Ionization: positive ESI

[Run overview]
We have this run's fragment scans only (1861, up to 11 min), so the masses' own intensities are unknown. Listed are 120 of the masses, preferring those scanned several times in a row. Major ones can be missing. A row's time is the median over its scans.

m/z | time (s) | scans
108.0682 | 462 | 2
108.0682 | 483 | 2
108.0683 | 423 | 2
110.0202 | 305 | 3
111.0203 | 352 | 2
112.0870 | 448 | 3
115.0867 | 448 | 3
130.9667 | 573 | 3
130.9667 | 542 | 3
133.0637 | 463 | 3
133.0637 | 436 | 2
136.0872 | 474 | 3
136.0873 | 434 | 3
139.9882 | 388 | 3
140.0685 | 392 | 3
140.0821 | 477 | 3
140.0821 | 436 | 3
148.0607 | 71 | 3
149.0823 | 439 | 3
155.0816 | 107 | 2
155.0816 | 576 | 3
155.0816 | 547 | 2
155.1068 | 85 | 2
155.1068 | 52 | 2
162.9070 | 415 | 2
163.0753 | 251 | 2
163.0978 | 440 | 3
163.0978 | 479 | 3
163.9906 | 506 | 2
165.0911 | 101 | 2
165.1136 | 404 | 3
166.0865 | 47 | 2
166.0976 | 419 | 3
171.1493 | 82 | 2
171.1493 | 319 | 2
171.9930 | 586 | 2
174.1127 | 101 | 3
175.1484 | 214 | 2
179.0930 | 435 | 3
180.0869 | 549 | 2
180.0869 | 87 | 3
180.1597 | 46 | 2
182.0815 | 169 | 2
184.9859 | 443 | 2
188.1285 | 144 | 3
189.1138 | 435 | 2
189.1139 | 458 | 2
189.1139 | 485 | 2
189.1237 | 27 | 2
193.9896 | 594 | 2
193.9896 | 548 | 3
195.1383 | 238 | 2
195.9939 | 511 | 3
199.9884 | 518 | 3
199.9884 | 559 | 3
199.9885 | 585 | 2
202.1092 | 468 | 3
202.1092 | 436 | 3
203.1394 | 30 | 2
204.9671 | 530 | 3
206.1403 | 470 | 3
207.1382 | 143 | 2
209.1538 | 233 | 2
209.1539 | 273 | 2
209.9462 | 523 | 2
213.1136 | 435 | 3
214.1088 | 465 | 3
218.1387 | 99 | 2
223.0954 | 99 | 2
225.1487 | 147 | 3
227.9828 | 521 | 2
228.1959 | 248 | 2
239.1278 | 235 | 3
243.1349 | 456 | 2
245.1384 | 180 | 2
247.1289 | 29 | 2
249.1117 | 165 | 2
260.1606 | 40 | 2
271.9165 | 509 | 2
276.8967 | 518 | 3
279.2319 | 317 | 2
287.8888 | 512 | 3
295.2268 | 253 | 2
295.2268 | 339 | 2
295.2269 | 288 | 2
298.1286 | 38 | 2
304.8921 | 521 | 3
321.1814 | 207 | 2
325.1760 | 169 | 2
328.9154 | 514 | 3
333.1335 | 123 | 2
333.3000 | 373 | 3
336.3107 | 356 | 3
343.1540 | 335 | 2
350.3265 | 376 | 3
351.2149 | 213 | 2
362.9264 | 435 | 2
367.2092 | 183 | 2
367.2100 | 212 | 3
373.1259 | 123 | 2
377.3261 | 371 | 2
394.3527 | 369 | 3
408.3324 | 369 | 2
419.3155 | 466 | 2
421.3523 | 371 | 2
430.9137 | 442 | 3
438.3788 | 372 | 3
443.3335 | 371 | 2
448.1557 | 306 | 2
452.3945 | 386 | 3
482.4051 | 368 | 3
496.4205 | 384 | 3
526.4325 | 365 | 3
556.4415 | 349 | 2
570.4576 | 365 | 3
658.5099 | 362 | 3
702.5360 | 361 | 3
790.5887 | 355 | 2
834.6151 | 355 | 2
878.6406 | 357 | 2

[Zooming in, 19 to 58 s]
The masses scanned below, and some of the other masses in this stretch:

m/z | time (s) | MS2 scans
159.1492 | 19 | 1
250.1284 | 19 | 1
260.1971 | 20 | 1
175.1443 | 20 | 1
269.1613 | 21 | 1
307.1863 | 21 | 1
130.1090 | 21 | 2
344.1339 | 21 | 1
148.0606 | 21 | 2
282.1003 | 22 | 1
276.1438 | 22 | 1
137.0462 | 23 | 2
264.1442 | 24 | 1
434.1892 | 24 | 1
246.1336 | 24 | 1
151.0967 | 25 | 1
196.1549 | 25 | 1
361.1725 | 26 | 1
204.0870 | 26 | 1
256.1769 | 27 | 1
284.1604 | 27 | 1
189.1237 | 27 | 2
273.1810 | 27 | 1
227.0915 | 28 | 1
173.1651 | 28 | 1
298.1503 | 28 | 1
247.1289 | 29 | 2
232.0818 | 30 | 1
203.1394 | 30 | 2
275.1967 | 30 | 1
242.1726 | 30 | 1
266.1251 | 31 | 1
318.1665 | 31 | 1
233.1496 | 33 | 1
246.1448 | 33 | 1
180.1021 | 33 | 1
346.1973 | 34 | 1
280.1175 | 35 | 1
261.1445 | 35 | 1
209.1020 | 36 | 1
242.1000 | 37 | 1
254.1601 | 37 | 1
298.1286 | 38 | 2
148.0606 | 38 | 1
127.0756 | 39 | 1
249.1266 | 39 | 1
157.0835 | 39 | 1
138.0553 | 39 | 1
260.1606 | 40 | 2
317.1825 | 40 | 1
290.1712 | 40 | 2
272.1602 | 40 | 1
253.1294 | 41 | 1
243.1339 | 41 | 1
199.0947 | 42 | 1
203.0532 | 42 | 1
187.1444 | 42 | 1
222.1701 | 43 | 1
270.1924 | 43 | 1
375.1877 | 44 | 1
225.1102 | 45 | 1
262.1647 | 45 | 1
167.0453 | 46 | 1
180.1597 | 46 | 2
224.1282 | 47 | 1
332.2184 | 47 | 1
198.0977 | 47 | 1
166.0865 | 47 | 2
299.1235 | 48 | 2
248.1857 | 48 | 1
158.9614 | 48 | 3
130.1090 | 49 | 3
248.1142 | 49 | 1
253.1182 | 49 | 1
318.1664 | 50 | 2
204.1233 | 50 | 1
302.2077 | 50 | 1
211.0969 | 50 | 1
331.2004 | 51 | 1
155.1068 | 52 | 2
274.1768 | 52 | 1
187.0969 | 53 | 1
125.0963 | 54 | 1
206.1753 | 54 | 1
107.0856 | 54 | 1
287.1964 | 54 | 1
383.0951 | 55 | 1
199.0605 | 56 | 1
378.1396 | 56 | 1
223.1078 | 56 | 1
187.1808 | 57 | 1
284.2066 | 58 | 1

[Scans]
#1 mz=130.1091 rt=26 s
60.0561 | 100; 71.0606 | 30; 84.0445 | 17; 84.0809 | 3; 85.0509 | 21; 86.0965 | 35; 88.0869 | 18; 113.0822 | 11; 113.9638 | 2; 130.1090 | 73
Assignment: C4H12N5+; most likely C4H11N5 as [M+H]+. No structure assigned. Class: Organonitrogen compounds.
Annotated peaks:
  71.0606 = C3H7N2+
  88.0869 = C3H10N3+
  113.0822 = C4H9N4+
  130.1090 = precursor

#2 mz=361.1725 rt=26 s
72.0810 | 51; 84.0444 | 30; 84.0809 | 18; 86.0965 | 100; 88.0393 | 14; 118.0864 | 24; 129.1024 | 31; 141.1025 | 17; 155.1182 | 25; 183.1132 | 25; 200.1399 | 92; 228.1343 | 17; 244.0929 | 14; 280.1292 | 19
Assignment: C14H25N4O7+; most likely C14H24N4O7 as [M+H]+. No structure assigned.
Annotated peaks:
  72.0810 = C4H10N+
  84.0444 = C4H6NO+
  84.0809 = C5H10N+
  86.0965 = C5H12N+
  88.0393 = C3H6NO2+
  118.0864 = C5H12NO2+
  129.1024 = C6H13N2O+
  141.1025 = C7H13N2O+
  155.1182 = C8H15N2O+
  183.1132 = C9H15N2O2+
  200.1399 = C9H18N3O2+
  228.1343 = C10H18N3O3+
  244.0929 = C9H14N3O5+
  280.1292 = C13H18N3O4+

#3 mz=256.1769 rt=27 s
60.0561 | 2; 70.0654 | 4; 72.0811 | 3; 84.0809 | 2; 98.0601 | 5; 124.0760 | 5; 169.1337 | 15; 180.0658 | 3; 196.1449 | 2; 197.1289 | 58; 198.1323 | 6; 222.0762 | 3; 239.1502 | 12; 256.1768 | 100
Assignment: C11H22N5O2+; most likely C11H21N5O2 as [M+H]+. No structure assigned. Class: Carboxylic acids and derivatives.
Structure candidates for C11H21N5O2 [M+H]+, most likely first:
  CC(C)C1NC(=O)C(CCCNC(=N)N)NC1=O (in silico): 0.18
  other: 0.82
Annotated peaks:
  70.0654 = C4H8N+
  72.0811 = C4H10N+
  84.0809 = C5H10N+
  98.0601 = C5H8NO+
  124.0760 = C7H10NO+
  169.1337 = C9H17N2O+
  196.1449 = C10H18N3O+
  197.1289 = C10H17N2O2+
  239.1502 = C11H19N4O2+
  256.1768 = precursor

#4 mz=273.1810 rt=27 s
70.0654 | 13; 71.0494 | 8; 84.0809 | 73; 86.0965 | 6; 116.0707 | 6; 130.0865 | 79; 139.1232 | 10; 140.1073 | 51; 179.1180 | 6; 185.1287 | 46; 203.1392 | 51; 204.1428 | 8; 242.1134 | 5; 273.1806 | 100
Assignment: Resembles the [M+H]+ spectrum of Lys-C4:0 (CCCC(=O)NC(CCCCN)C(=O)O, m/z 217.1547); the precursor differs by +C3H4O. Likely C13H24N2O4, observed as [M+H]+. The formula is firmer than the structure.
Annotated peaks:
  70.0654 = C4H8N+
  71.0494 = C4H7O+
  84.0809 = C5H10N+
  86.0965 = C5H12N+
  116.0707 = C5H10NO2+
  130.0865 = C6H12NO2+
  140.1073 = C8H14NO+
  185.1287 = C9H17N2O2+
  203.1392 = C9H19N2O3+
  273.1806 = precursor

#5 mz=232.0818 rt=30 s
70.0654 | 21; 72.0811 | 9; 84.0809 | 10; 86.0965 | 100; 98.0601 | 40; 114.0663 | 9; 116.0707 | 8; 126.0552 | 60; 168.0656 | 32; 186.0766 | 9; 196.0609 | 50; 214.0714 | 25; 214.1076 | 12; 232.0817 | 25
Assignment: C9H14NO6+; most likely C9H13NO6 as [M+H]+. No structure assigned. Class: Carboxylic acids and derivatives.
Structure candidates for C9H13NO6 [M+H]+, most likely first:
  CC(=O)C(=O)NC(CCCC(=O)O)C(=O)O (in silico): 0.13
  O=C(O)CC(O)C(=O)N1CCCC1C(=O)O (in silico): 0.03
  other: 0.84
Annotated peaks:
  70.0654 = C4H8N+
  72.0811 = C4H10N+
  84.0809 = C5H10N+
  86.0965 = C5H12N+
  98.0601 = C5H8NO+
  116.0707 = C5H10NO2+
  126.0552 = C6H8NO2+
  168.0656 = C8H10NO3+
  186.0766 = C8H12NO4+
  196.0609 = C9H10NO4+
  214.0714 = C9H12NO5+
  232.0817 = precursor

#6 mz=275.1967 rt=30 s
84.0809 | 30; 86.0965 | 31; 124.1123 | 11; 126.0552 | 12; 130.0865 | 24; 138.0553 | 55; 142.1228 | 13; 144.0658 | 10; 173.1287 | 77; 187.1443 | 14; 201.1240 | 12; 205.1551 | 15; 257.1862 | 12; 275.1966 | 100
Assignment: C13H27N2O4+; most likely C13H26N2O4 as [M+H]+. No structure assigned. Class: Carboxylic acids and derivatives.
Annotated peaks:
  84.0809 = C5H10N+
  86.0965 = C5H12N+
  124.1123 = C8H14N+
  126.0552 = C6H8NO2+
  130.0865 = C6H12NO2+
  138.0553 = C7H8NO2+
  142.1228 = C8H16NO+
  144.0658 = C6H10NO3+
  173.1287 = C8H17N2O2+
  187.1443 = C9H19N2O2+
  201.1240 = C9H17N2O3+
  205.1551 = C9H21N2O3+
  257.1862 = C13H25N2O3+
  275.1966 = precursor

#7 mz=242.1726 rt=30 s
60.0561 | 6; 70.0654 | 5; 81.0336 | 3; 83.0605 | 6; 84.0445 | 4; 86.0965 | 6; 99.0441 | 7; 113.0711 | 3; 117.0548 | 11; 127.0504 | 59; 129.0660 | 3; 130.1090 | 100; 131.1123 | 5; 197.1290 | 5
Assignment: Low-mass fragments fit 86.0965 C5H12N+. Formula: undetermined. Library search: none.

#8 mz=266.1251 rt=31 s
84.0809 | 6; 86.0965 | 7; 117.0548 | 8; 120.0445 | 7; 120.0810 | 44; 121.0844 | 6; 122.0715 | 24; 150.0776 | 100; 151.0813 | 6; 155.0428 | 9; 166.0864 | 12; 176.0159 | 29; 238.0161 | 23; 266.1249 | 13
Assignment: C11H16N5O3+; most likely C11H15N5O3 as [M+H]+. No structure assigned.
Structure candidates for C11H15N5O3 [M+H]+, most likely first:
  N6-Methyl-deoxyadenosine, CNc1ncnc2c1ncn2C1CC(O)C(CO)O1: 0.14
  other: 0.86
Annotated peaks:
  84.0809 = C5H10N+
  86.0965 = C5H12N+
  117.0548 = C5H9O3+
  120.0445 = C7H6NO+
  120.0810 = C8H10N+
  122.0715 = C6H8N3+
  150.0776 = C6H8N5+
  166.0864 = C9H12NO2+
  266.1249 = precursor

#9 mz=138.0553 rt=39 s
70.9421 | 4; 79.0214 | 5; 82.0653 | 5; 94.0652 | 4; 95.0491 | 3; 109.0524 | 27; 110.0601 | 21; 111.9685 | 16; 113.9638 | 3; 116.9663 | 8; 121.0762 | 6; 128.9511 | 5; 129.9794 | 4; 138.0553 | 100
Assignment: Composition C7H8NO2+; not identified further.
Annotated peaks:
  82.0653 = C5H8N+
  94.0652 = C6H8N+
  95.0491 = C6H7O+
  109.0524 = C6H7NO+•
  110.0601 = C6H8NO+
  138.0553 = precursor

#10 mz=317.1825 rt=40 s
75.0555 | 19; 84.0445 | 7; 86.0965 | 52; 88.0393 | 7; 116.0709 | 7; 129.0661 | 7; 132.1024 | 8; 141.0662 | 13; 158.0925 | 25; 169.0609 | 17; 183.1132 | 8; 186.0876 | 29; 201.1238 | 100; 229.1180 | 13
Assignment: C13H25N4O5+; most likely C13H24N4O5 as [M+H]+. No structure assigned.
Annotated peaks:
  75.0555 = C2H7N2O+
  84.0445 = C4H6NO+
  86.0965 = C5H12N+
  88.0393 = C3H6NO2+
  116.0709 = C5H10NO2+
  129.0661 = C5H9N2O2+
  132.1024 = C6H14NO2+
  141.0662 = C6H9N2O2+
  158.0925 = C6H12N3O2+
  169.0609 = C7H9N2O3+
  183.1132 = C9H15N2O2+
  186.0876 = C7H12N3O3+
  201.1238 = C9H17N2O3+
  229.1180 = C10H17N2O4+

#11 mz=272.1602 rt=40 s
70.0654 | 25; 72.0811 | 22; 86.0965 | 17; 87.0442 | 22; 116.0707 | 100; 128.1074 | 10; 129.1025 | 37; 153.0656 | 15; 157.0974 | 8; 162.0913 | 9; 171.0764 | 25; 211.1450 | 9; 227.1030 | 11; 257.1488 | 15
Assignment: C12H22N3O4+; most likely C12H21N3O4 as [M+H]+. No structure assigned. Class: Carboxylic acids and derivatives.
Structure candidates for C12H21N3O4 [M+H]+, most likely first:
  Gly-Val-Pro, CC(C)C(NC(=O)CN)C(=O)N1CCCC1C(=O)O: 0.13
  CCC(C)C(NC(N)=O)C(=O)N1CCCC1C(=O)O (in silico): 0.04
  other: 0.83
Annotated peaks:
  70.0654 = C4H8N+
  72.0811 = C4H10N+
  86.0965 = C5H12N+
  87.0442 = C4H7O2+
  116.0707 = C5H10NO2+
  128.1074 = C7H14NO+
  129.1025 = C6H13N2O+
  153.0656 = C7H9N2O2+
  157.0974 = C7H13N2O2+
  162.0913 = C10H12NO+
  171.0764 = C7H11N2O3+
  211.1450 = C11H19N2O2+
  227.1030 = C10H15N2O4+

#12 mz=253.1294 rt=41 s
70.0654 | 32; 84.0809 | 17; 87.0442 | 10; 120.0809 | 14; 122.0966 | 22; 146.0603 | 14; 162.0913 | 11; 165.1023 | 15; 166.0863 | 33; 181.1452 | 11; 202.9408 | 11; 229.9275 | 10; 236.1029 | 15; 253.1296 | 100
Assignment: C11H17N4O3+; most likely C11H16N4O3 as [M+H]+. No structure assigned. Class: Carboxylic acids and derivatives.
Annotated peaks:
  70.0654 = C4H8N+
  84.0809 = C5H10N+
  87.0442 = C4H7O2+
  120.0809 = C8H10N+
  122.0966 = C8H12N+
  146.0603 = C9H8NO+
  162.0913 = C10H12NO+
  165.1023 = C9H13N2O+
  166.0863 = C9H12NO2+
  181.1452 = C9H17N4+
  236.1029 = C11H14N3O3+
  253.1296 = precursor

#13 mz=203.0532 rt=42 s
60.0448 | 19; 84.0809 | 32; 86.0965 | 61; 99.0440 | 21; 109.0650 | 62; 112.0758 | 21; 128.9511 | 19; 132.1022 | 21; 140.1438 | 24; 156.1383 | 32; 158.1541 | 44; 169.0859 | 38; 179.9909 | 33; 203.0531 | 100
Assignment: Low-mass fragments fit 99.0440 C5H7O2+, 60.0448 C2H6NO+. Formula: undetermined. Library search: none.

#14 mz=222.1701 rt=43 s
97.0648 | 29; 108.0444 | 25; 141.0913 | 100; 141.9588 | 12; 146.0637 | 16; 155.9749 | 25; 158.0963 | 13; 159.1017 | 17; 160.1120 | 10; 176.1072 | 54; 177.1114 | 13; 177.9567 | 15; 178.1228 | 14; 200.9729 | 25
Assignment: C10H24NO4+; most likely C10H20O4 as [M+NH4]+. No structure assigned.

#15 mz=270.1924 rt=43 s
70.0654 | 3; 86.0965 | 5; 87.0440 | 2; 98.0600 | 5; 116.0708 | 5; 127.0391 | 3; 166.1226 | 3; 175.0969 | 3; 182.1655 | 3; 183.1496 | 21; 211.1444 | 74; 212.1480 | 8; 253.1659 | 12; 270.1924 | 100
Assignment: Tentatively cyclo(L-Leu-Arg), CC(C)CC1NC(=O)C(CCCNC(=N)N)NC1=O or a related isomer (C12H23N5O2, [M+H]+). Class: Carboxylic acids and derivatives.
Structure candidates for C12H23N5O2 [M+H]+, most likely first:
  cyclo(L-Leu-Arg), CC(C)CC1NC(=O)C(CCCNC(=N)N)NC1=O: 0.36
  CCC(C)C1NC(=O)C(CCCNC(=N)N)NC1=O (in silico): 0.08
  other: 0.56
Annotated peaks:
  86.0965 = C5H12N+
  98.0600 = C5H8NO+
  116.0708 = C5H10NO2+
  183.1496 = C10H19N2O+
  211.1444 = C11H19N2O2+
  253.1659 = C12H21N4O2+
  270.1924 = precursor

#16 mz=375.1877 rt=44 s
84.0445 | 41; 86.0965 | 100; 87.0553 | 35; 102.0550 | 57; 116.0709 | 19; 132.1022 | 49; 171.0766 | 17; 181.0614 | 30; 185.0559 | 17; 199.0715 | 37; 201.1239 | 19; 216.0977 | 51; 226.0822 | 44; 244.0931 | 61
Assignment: Tentatively Asn-Glu-Ile, CCC(C)C(NC(=O)C(CCC(=O)O)NC(=O)C(N)CC(N)=O)C(=O)O or a related isomer (C15H26N4O7, [M+H]+).
Structure candidates for C15H26N4O7 [M+H]+, most likely first:
  Asn-Glu-Ile, CCC(C)C(NC(=O)C(CCC(=O)O)NC(=O)C(N)CC(N)=O)C(=O)O: 0.34
  Asn-Glu-Leu, CC(C)CC(NC(=O)C(CCC(=O)O)NC(=O)C(N)CC(N)=O)C(=O)O: 0.03
  other: 0.63
Annotated peaks:
  84.0445 = C4H6NO+
  86.0965 = C5H12N+
  87.0553 = C3H7N2O+
  102.0550 = C4H8NO2+
  116.0709 = C5H10NO2+
  132.1022 = C6H14NO2+
  171.0766 = C7H11N2O3+
  181.0614 = C8H9N2O3+
  185.0559 = C7H9N2O4+
  199.0715 = C8H11N2O4+
  201.1239 = C9H17N2O3+
  216.0977 = C8H14N3O4+
  226.0822 = C9H12N3O4+
  244.0931 = C9H14N3O5+

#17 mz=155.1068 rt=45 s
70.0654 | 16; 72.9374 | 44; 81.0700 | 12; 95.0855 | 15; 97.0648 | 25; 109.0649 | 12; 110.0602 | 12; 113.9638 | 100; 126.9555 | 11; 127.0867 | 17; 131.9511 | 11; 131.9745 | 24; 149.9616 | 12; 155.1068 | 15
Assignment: Neutral losses: C2H6O to 109.0649, C2H4O2 to 95.0855. Low-mass fragments fit 127.0867 C6H11N2O+, 110.0602 C6H8NO+, 109.0649 C7H9O+, 97.0648 C6H9O+, 95.0855 C7H11+, 81.0700 C6H9+. Formula: undetermined. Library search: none.

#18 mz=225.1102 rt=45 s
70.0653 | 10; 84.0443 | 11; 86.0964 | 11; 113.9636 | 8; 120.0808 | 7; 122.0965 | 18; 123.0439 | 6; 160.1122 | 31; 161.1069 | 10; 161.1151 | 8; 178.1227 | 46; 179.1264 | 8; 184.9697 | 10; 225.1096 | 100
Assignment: Low-mass fragments fit 161.1069 C10H13N2+, 160.1122 C11H14N+, 123.0439 C7H7O2+, 122.0965 C8H12N+, 120.0808 C8H10N+, 86.0964 C5H12N+, 70.0653 C4H8N+. Formula: undetermined. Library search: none.

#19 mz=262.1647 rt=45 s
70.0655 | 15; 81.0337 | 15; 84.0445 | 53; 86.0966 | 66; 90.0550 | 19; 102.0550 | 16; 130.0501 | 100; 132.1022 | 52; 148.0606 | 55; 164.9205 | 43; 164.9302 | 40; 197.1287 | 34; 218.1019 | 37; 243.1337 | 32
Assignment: C12H24NO5+; most likely C12H23NO5 as [M+H]+. No structure assigned. Class: Carboxylic acids and derivatives.
Annotated peaks:
  70.0655 = C4H8N+
  81.0337 = C5H5O+
  84.0445 = C4H6NO+
  86.0966 = C5H12N+
  90.0550 = C3H8NO2+
  102.0550 = C4H8NO2+
  130.0501 = C5H8NO3+
  132.1022 = C6H14NO2+
  148.0606 = C5H10NO4+
  218.1019 = C9H16NO5+

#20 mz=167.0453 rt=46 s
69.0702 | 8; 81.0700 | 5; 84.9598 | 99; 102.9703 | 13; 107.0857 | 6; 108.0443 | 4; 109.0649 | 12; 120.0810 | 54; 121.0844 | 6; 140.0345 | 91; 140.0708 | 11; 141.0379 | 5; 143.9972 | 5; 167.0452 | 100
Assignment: C7H7N2O3+; most likely C7H6N2O3 as [M+H]+. No structure assigned.

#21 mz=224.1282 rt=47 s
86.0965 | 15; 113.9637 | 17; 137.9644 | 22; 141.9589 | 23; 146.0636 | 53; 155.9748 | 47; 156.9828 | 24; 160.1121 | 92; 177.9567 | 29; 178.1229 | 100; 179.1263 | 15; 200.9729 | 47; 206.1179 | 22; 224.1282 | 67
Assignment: Composition C12H18NO3+; not identified further. A better scan would help confirm this.

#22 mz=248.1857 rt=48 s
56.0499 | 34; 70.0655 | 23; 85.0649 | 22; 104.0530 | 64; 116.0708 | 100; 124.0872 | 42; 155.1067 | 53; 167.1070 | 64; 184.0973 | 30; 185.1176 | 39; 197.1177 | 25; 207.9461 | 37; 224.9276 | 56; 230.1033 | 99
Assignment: C12H26NO4+; most likely C12H25NO4 as [M+H]+. No structure assigned.

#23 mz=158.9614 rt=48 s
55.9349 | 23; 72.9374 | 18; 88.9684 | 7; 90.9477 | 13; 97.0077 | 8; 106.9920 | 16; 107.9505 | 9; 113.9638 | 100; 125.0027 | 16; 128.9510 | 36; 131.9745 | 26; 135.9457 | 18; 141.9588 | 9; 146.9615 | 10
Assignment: Likely salt cluster ion.

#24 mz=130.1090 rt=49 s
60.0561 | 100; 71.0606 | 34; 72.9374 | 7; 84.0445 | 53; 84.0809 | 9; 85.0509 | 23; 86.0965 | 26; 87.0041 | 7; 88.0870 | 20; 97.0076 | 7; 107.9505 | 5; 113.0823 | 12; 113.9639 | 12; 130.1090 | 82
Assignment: C4H12N5+; most likely C4H11N5 as [M+H]+. No structure assigned. Class: Organonitrogen compounds.
Annotated peaks:
  71.0606 = C3H7N2+
  88.0870 = C3H10N3+
  113.0823 = C4H9N4+
  130.1090 = precursor

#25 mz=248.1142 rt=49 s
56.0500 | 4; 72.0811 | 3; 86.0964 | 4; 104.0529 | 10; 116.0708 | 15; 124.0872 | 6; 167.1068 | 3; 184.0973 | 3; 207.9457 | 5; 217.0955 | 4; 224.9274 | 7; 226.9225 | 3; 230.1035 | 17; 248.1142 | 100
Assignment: C11H14N5O2+; most likely C11H13N5O2 as [M+H]+. No structure assigned. A better scan would help confirm this.
Annotated peaks:
  56.0500 = C3H6N+
  72.0811 = C4H10N+
  116.0708 = C5H10NO2+
  124.0872 = C6H10N3+
  217.0955 = C10H11N5O+•
  230.1035 = C11H12N5O+
  248.1142 = precursor

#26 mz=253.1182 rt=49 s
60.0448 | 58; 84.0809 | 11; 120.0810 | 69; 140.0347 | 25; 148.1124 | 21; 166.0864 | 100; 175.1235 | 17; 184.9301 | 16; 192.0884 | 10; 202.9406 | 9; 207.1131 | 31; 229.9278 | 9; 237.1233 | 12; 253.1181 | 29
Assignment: Likely Ser-phe, NC(CO)C(=O)NC(Cc1ccccc1)C(=O)O or a close isomer (C12H16N2O4, [M+H]+). Class: Carboxylic acids and derivatives.
Structure candidates for C12H16N2O4 [M+H]+, most likely first:
  Ser-phe, NC(CO)C(=O)NC(Cc1ccccc1)C(=O)O: 0.46
  other: 0.54
Annotated peaks:
  60.0448 = C2H6NO+
  84.0809 = C5H10N+
  120.0810 = C8H10N+
  140.0347 = C6H6NO3+
  148.1124 = C10H14N+
  166.0864 = C9H12NO2+
  175.1235 = C11H15N2+
  207.1131 = C11H15N2O2+
  253.1181 = precursor

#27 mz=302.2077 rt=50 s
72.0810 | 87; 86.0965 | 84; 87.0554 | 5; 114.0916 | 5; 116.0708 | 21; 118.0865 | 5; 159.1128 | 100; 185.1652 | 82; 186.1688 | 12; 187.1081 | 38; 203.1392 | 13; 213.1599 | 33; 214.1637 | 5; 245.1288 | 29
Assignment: Tentatively Val-Ala-Ile, CCC(C)C(NC(=O)C(C)NC(=O)C(N)C(C)C)C(=O)O or a related isomer (C14H27N3O4, [M+H]+). Class: Polypeptides.
Annotated peaks:
  72.0810 = C4H10N+
  86.0965 = C5H12N+
  87.0554 = C3H7N2O+
  114.0916 = C6H12NO+
  116.0708 = C5H10NO2+
  118.0865 = C5H12NO2+
  159.1128 = C7H15N2O2+
  185.1652 = C10H21N2O+
  187.1081 = C8H15N2O3+
  203.1392 = C9H19N2O3+
  213.1599 = C11H21N2O2+

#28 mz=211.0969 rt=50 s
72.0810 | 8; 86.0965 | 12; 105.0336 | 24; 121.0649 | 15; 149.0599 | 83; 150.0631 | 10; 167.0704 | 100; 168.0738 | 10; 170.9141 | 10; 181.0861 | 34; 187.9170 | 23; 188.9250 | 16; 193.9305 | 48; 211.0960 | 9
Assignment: Neutral losses: CH2O to 181.0861. Low-mass fragments fit 121.0649 C8H9O+, 72.0810 C4H10N+. Formula: undetermined. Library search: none.

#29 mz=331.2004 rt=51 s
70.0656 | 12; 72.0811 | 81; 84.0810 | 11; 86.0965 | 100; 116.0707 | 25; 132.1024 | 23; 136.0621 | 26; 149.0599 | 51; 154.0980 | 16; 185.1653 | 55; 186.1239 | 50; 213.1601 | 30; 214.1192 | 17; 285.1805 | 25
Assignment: Low-mass fragments fit 154.0980 C7H12N3O+, 136.0621 C5H6N5+, 132.1024 C6H14NO2+, 116.0707 C5H10NO2+, 86.0965 C5H12N+, 84.0810 C5H10N+, 72.0811 C4H10N+, 70.0656 C4H8N+. Formula: undetermined. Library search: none.

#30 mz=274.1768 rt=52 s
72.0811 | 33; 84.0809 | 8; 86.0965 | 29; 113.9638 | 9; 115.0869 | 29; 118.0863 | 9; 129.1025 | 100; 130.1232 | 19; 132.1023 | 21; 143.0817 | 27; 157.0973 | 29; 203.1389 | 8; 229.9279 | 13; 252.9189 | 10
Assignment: C12H24N3O4+; most likely C12H23N3O4 as [M+H]+. No structure assigned. A better scan would help confirm this.
Annotated peaks:
  72.0811 = C4H10N+
  84.0809 = C5H10N+
  86.0965 = C5H12N+
  115.0869 = C5H11N2O+
  118.0863 = C5H12NO2+
  129.1025 = C6H13N2O+
  130.1232 = C7H16NO+
  132.1023 = C6H14NO2+
  143.0817 = C6H11N2O2+
  157.0973 = C7H13N2O2+
  203.1389 = C9H19N2O3+

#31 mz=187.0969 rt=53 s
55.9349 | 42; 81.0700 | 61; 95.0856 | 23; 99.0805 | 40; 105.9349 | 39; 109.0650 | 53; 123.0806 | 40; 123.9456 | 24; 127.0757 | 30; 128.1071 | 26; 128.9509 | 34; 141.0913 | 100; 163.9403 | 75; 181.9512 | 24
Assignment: Neutral losses: CH2O2 to 141.0913, C2H4O2 to 127.0757, CH2O2 + H2O to 123.0806. Low-mass fragments fit 141.0913 C8H13O2+, 127.0757 C7H11O2+, 123.0806 C8H11O+, 109.0650 C7H9O+, 99.0805 C6H11O+, 95.0856 C7H11+, 81.0700 C6H9+. Formula: undetermined. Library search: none.

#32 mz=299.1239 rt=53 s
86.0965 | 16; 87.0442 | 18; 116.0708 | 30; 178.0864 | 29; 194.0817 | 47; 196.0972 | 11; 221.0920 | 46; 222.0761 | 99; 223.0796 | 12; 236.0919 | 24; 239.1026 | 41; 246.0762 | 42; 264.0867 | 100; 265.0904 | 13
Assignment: Best ion formula, uncertain: C13H19N2O6+.
Structure candidates for C13H15NO6 [M+NH4]+, most likely first:
  O=C(O)CCc1cc(O)c2n(c1=O)C(C(=O)O)CCC2: 0.16
  other: 0.84
Annotated peaks:
  86.0965 = C5H12N+
  87.0442 = C4H7O2+
  116.0708 = C5H10NO2+
  178.0864 = C10H12NO2+
  194.0817 = C10H12NO3+
  196.0972 = C10H14NO3+
  221.0920 = C11H13N2O3+
  222.0761 = C11H12NO4+
  236.0919 = C12H14NO4+
  239.1026 = C11H15N2O4+
  246.0762 = C13H12NO4+
  264.0867 = C13H14NO5+

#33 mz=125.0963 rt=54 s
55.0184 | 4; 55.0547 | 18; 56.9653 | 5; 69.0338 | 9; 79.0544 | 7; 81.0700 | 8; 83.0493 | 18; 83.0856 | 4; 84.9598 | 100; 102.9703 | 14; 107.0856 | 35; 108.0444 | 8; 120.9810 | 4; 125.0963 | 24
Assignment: C8H13O+; most likely C8H12O as [M+H]+. No structure assigned. Much of the strong signal is not assigned to this ion.

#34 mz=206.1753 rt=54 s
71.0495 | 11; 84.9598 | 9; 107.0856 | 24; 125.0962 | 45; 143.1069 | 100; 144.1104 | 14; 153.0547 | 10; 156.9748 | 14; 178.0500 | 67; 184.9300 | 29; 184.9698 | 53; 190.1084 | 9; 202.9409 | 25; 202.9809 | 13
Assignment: C10H24NO3+; most likely C10H20O3 as [M+NH4]+. No structure assigned.

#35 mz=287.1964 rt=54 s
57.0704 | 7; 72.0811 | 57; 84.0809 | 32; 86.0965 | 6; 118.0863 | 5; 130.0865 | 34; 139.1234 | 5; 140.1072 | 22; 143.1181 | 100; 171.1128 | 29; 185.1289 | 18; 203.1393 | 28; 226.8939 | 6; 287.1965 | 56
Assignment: C14H27N2O4+; most likely C14H26N2O4 as [M+H]+. No structure assigned. Class: Carboxylic acids and derivatives.
Annotated peaks:
  57.0704 = C4H9+
  72.0811 = C4H10N+
  84.0809 = C5H10N+
  86.0965 = C5H12N+
  118.0863 = C5H12NO2+
  130.0865 = C6H12NO2+
  139.1234 = C8H15N2+
  140.1072 = C8H14NO+
  143.1181 = C7H15N2O+
  171.1128 = C8H15N2O2+
  185.1289 = C9H17N2O2+
  203.1393 = C9H19N2O3+
  287.1965 = precursor

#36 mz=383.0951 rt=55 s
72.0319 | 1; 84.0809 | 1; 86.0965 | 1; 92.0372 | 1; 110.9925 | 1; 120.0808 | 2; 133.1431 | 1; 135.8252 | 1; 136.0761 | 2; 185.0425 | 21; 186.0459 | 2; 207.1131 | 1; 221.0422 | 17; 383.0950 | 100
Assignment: Neutral losses: C6H10O5 to 221.0422. Low-mass fragments fit 136.0761 C8H10NO+, 120.0808 C8H10N+, 86.0965 C5H12N+, 84.0809 C5H10N+. Formula: undetermined. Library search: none.

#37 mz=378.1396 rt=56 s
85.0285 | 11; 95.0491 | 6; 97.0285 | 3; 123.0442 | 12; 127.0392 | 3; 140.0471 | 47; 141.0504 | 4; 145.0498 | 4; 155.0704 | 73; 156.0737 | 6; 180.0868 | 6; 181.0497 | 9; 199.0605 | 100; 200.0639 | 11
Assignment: Glucosyringic acid, COc1cc(C(=O)O)cc(OC)c1OC1OC(CO)C(O)C(O)C1O or a close isomer (C15H20O10, [M+NH4]+). Class: Tannins.
Structure candidates for C15H20O10 [M+NH4]+, most likely first:
  Glucosyringic acid, COc1cc(C(=O)O)cc(OC)c1OC1OC(CO)C(O)C(O)C1O: 0.40
  Benzoic acid + 1O, 2MeO, O-Hex, COc1cc(C(=O)OC2OC(CO)C(O)C(O)C2O)cc(OC)c1O: 0.12
  other: 0.48
Annotated peaks:
  85.0285 = C4H5O2+
  95.0491 = C6H7O+
  123.0442 = C7H7O2+
  140.0471 = C7H8O3+•
  145.0498 = C6H9O4+
  155.0704 = C8H11O3+
  180.0868 = C6H14NO5+
  181.0497 = C9H9O4+
  199.0605 = C9H11O5+

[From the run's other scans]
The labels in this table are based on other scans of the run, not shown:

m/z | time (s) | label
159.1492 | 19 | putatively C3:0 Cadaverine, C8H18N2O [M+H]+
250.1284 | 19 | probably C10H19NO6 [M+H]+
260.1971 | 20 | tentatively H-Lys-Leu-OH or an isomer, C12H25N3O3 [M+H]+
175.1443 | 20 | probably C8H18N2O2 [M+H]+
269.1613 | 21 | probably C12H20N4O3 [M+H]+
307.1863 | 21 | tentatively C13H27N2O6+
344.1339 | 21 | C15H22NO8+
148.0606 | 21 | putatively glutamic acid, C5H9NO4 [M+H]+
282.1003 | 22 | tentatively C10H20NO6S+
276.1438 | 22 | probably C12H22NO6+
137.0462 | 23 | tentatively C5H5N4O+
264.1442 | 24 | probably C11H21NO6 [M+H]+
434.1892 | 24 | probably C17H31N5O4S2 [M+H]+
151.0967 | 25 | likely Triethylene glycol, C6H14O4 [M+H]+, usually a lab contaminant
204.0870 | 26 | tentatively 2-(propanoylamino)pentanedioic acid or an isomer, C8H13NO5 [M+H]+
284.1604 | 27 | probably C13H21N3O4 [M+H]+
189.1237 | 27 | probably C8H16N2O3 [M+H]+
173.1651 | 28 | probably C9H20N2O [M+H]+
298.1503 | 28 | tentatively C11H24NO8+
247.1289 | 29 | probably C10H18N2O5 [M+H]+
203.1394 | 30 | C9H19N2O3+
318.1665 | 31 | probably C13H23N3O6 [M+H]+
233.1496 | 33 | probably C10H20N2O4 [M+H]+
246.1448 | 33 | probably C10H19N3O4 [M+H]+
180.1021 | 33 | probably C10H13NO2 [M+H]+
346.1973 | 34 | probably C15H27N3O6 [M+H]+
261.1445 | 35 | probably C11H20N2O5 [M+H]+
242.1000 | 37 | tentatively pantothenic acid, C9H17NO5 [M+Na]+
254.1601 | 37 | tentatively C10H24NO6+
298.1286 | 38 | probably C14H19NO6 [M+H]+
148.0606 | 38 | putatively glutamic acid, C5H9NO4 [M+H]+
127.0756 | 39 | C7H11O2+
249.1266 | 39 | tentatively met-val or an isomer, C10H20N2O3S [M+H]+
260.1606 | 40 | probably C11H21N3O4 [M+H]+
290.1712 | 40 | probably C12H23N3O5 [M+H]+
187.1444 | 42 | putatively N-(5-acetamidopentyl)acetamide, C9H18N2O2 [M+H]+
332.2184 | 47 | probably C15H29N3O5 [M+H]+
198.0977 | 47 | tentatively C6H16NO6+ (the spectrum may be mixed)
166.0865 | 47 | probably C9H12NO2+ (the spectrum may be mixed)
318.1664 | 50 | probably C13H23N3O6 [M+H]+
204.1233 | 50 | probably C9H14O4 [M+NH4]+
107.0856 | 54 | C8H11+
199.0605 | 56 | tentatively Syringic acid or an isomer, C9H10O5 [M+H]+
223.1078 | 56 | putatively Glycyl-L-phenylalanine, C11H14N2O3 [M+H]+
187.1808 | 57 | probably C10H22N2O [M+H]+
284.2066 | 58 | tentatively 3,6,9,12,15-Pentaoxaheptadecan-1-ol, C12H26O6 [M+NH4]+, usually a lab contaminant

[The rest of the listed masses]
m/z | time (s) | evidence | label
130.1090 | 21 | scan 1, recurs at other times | probably C4H11N5 [M+H]+ (perhaps background, or a peak's tail)
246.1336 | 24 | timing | probably [M+H-H2O]+ of the molecule that gives 264.1442 (C11H21NO6)
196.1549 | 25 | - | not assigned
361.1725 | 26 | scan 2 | probably C14H24N4O7 [M+H]+
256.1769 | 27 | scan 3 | probably C11H21N5O2 [M+H]+
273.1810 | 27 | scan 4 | probably C13H24N2O4 [M+H]+
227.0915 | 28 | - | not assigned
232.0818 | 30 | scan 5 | probably C9H13NO6 [M+H]+
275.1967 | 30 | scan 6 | probably C13H26N2O4 [M+H]+
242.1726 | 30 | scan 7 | not assigned
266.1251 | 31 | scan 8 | probably C11H15N5O3 [M+H]+
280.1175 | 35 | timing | probably [M+H-H2O]+ of the molecule that gives 298.1286 (C14H19NO6)
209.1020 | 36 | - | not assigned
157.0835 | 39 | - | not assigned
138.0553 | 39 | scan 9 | C7H8NO2+
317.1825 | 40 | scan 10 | probably C13H24N4O5 [M+H]+
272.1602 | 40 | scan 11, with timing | probably [M+H-H2O]+ of the molecule that gives 290.1712 (C12H23N3O5)
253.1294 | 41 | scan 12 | probably C11H16N4O3 [M+H]+
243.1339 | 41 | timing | probably [M+H-NH3]+ of the molecule that gives 260.1606 (C11H21N3O4)
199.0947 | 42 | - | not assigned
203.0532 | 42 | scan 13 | not assigned
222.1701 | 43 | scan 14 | probably C10H20O4 [M+NH4]+
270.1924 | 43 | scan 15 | tentatively cyclo(L-Leu-Arg) or an isomer, C12H23N5O2 [M+H]+
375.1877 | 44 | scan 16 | tentatively Asn-Glu-Ile or an isomer, C15H26N4O7 [M+H]+
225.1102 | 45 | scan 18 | not assigned
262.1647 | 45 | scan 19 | probably C12H23NO5 [M+H]+
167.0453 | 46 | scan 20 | probably C7H6N2O3 [M+H]+
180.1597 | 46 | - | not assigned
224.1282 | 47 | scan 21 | probably C12H18NO3+
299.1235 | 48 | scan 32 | tentatively C13H19N2O6+
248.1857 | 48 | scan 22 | probably C12H25NO4 [M+H]+
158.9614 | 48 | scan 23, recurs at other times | probably a salt cluster ion (perhaps background, or a peak's tail)
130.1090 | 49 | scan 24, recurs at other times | probably C4H11N5 [M+H]+ (perhaps background, or a peak's tail)
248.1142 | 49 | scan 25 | probably C11H13N5O2 [M+H]+
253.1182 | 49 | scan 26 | likely Ser-phe or an isomer, C12H16N2O4 [M+H]+
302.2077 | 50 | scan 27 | tentatively Val-Ala-Ile or an isomer, C14H27N3O4 [M+H]+
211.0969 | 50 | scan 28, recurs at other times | not assigned (perhaps background, or a peak's tail)
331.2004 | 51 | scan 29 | not assigned
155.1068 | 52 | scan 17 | not assigned
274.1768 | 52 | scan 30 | probably C12H23N3O4 [M+H]+
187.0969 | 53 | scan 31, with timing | probably [M+H]+ of the molecule that gives 204.1233 (C9H14O4)
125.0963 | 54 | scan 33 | probably C8H12O [M+H]+ (the spectrum may be mixed)
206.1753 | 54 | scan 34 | probably C10H20O3 [M+NH4]+
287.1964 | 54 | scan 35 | probably C14H26N2O4 [M+H]+
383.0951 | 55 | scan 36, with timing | probably [M+Na]+ of the molecule that gives 378.1396 (Glucosyringic acid or an isomer)
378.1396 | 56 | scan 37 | Glucosyringic acid or an isomer, C15H20O10 [M+NH4]+

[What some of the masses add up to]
- At 24 s, 2 masses probably come from one molecule, C11H21NO6: 264.1442 [M+H]+ and 246.1336 [M+H-H2O]+.
- At 38 s, 2 masses probably come from one molecule, C14H19NO6: 298.1286 [M+H]+ and 280.1175 [M+H-H2O]+.
- At 40 s, 2 masses probably come from one molecule, C11H21N3O4: 260.1606 [M+H]+ and 243.1339 [M+H-NH3]+.
- At 40 s, 2 masses probably come from one molecule, C12H23N3O5: 290.1712 [M+H]+ and 272.1602 [M+H-H2O]+.
- At 50 s, 2 masses probably come from one molecule, C9H14O4: 204.1233 [M+NH4]+ and 187.0969 [M+H]+.
- At 56 s, 2 masses probably come from one molecule, Glucosyringic acid or an isomer (C15H20O10): 378.1396 [M+NH4]+ and 383.0951 [M+Na]+.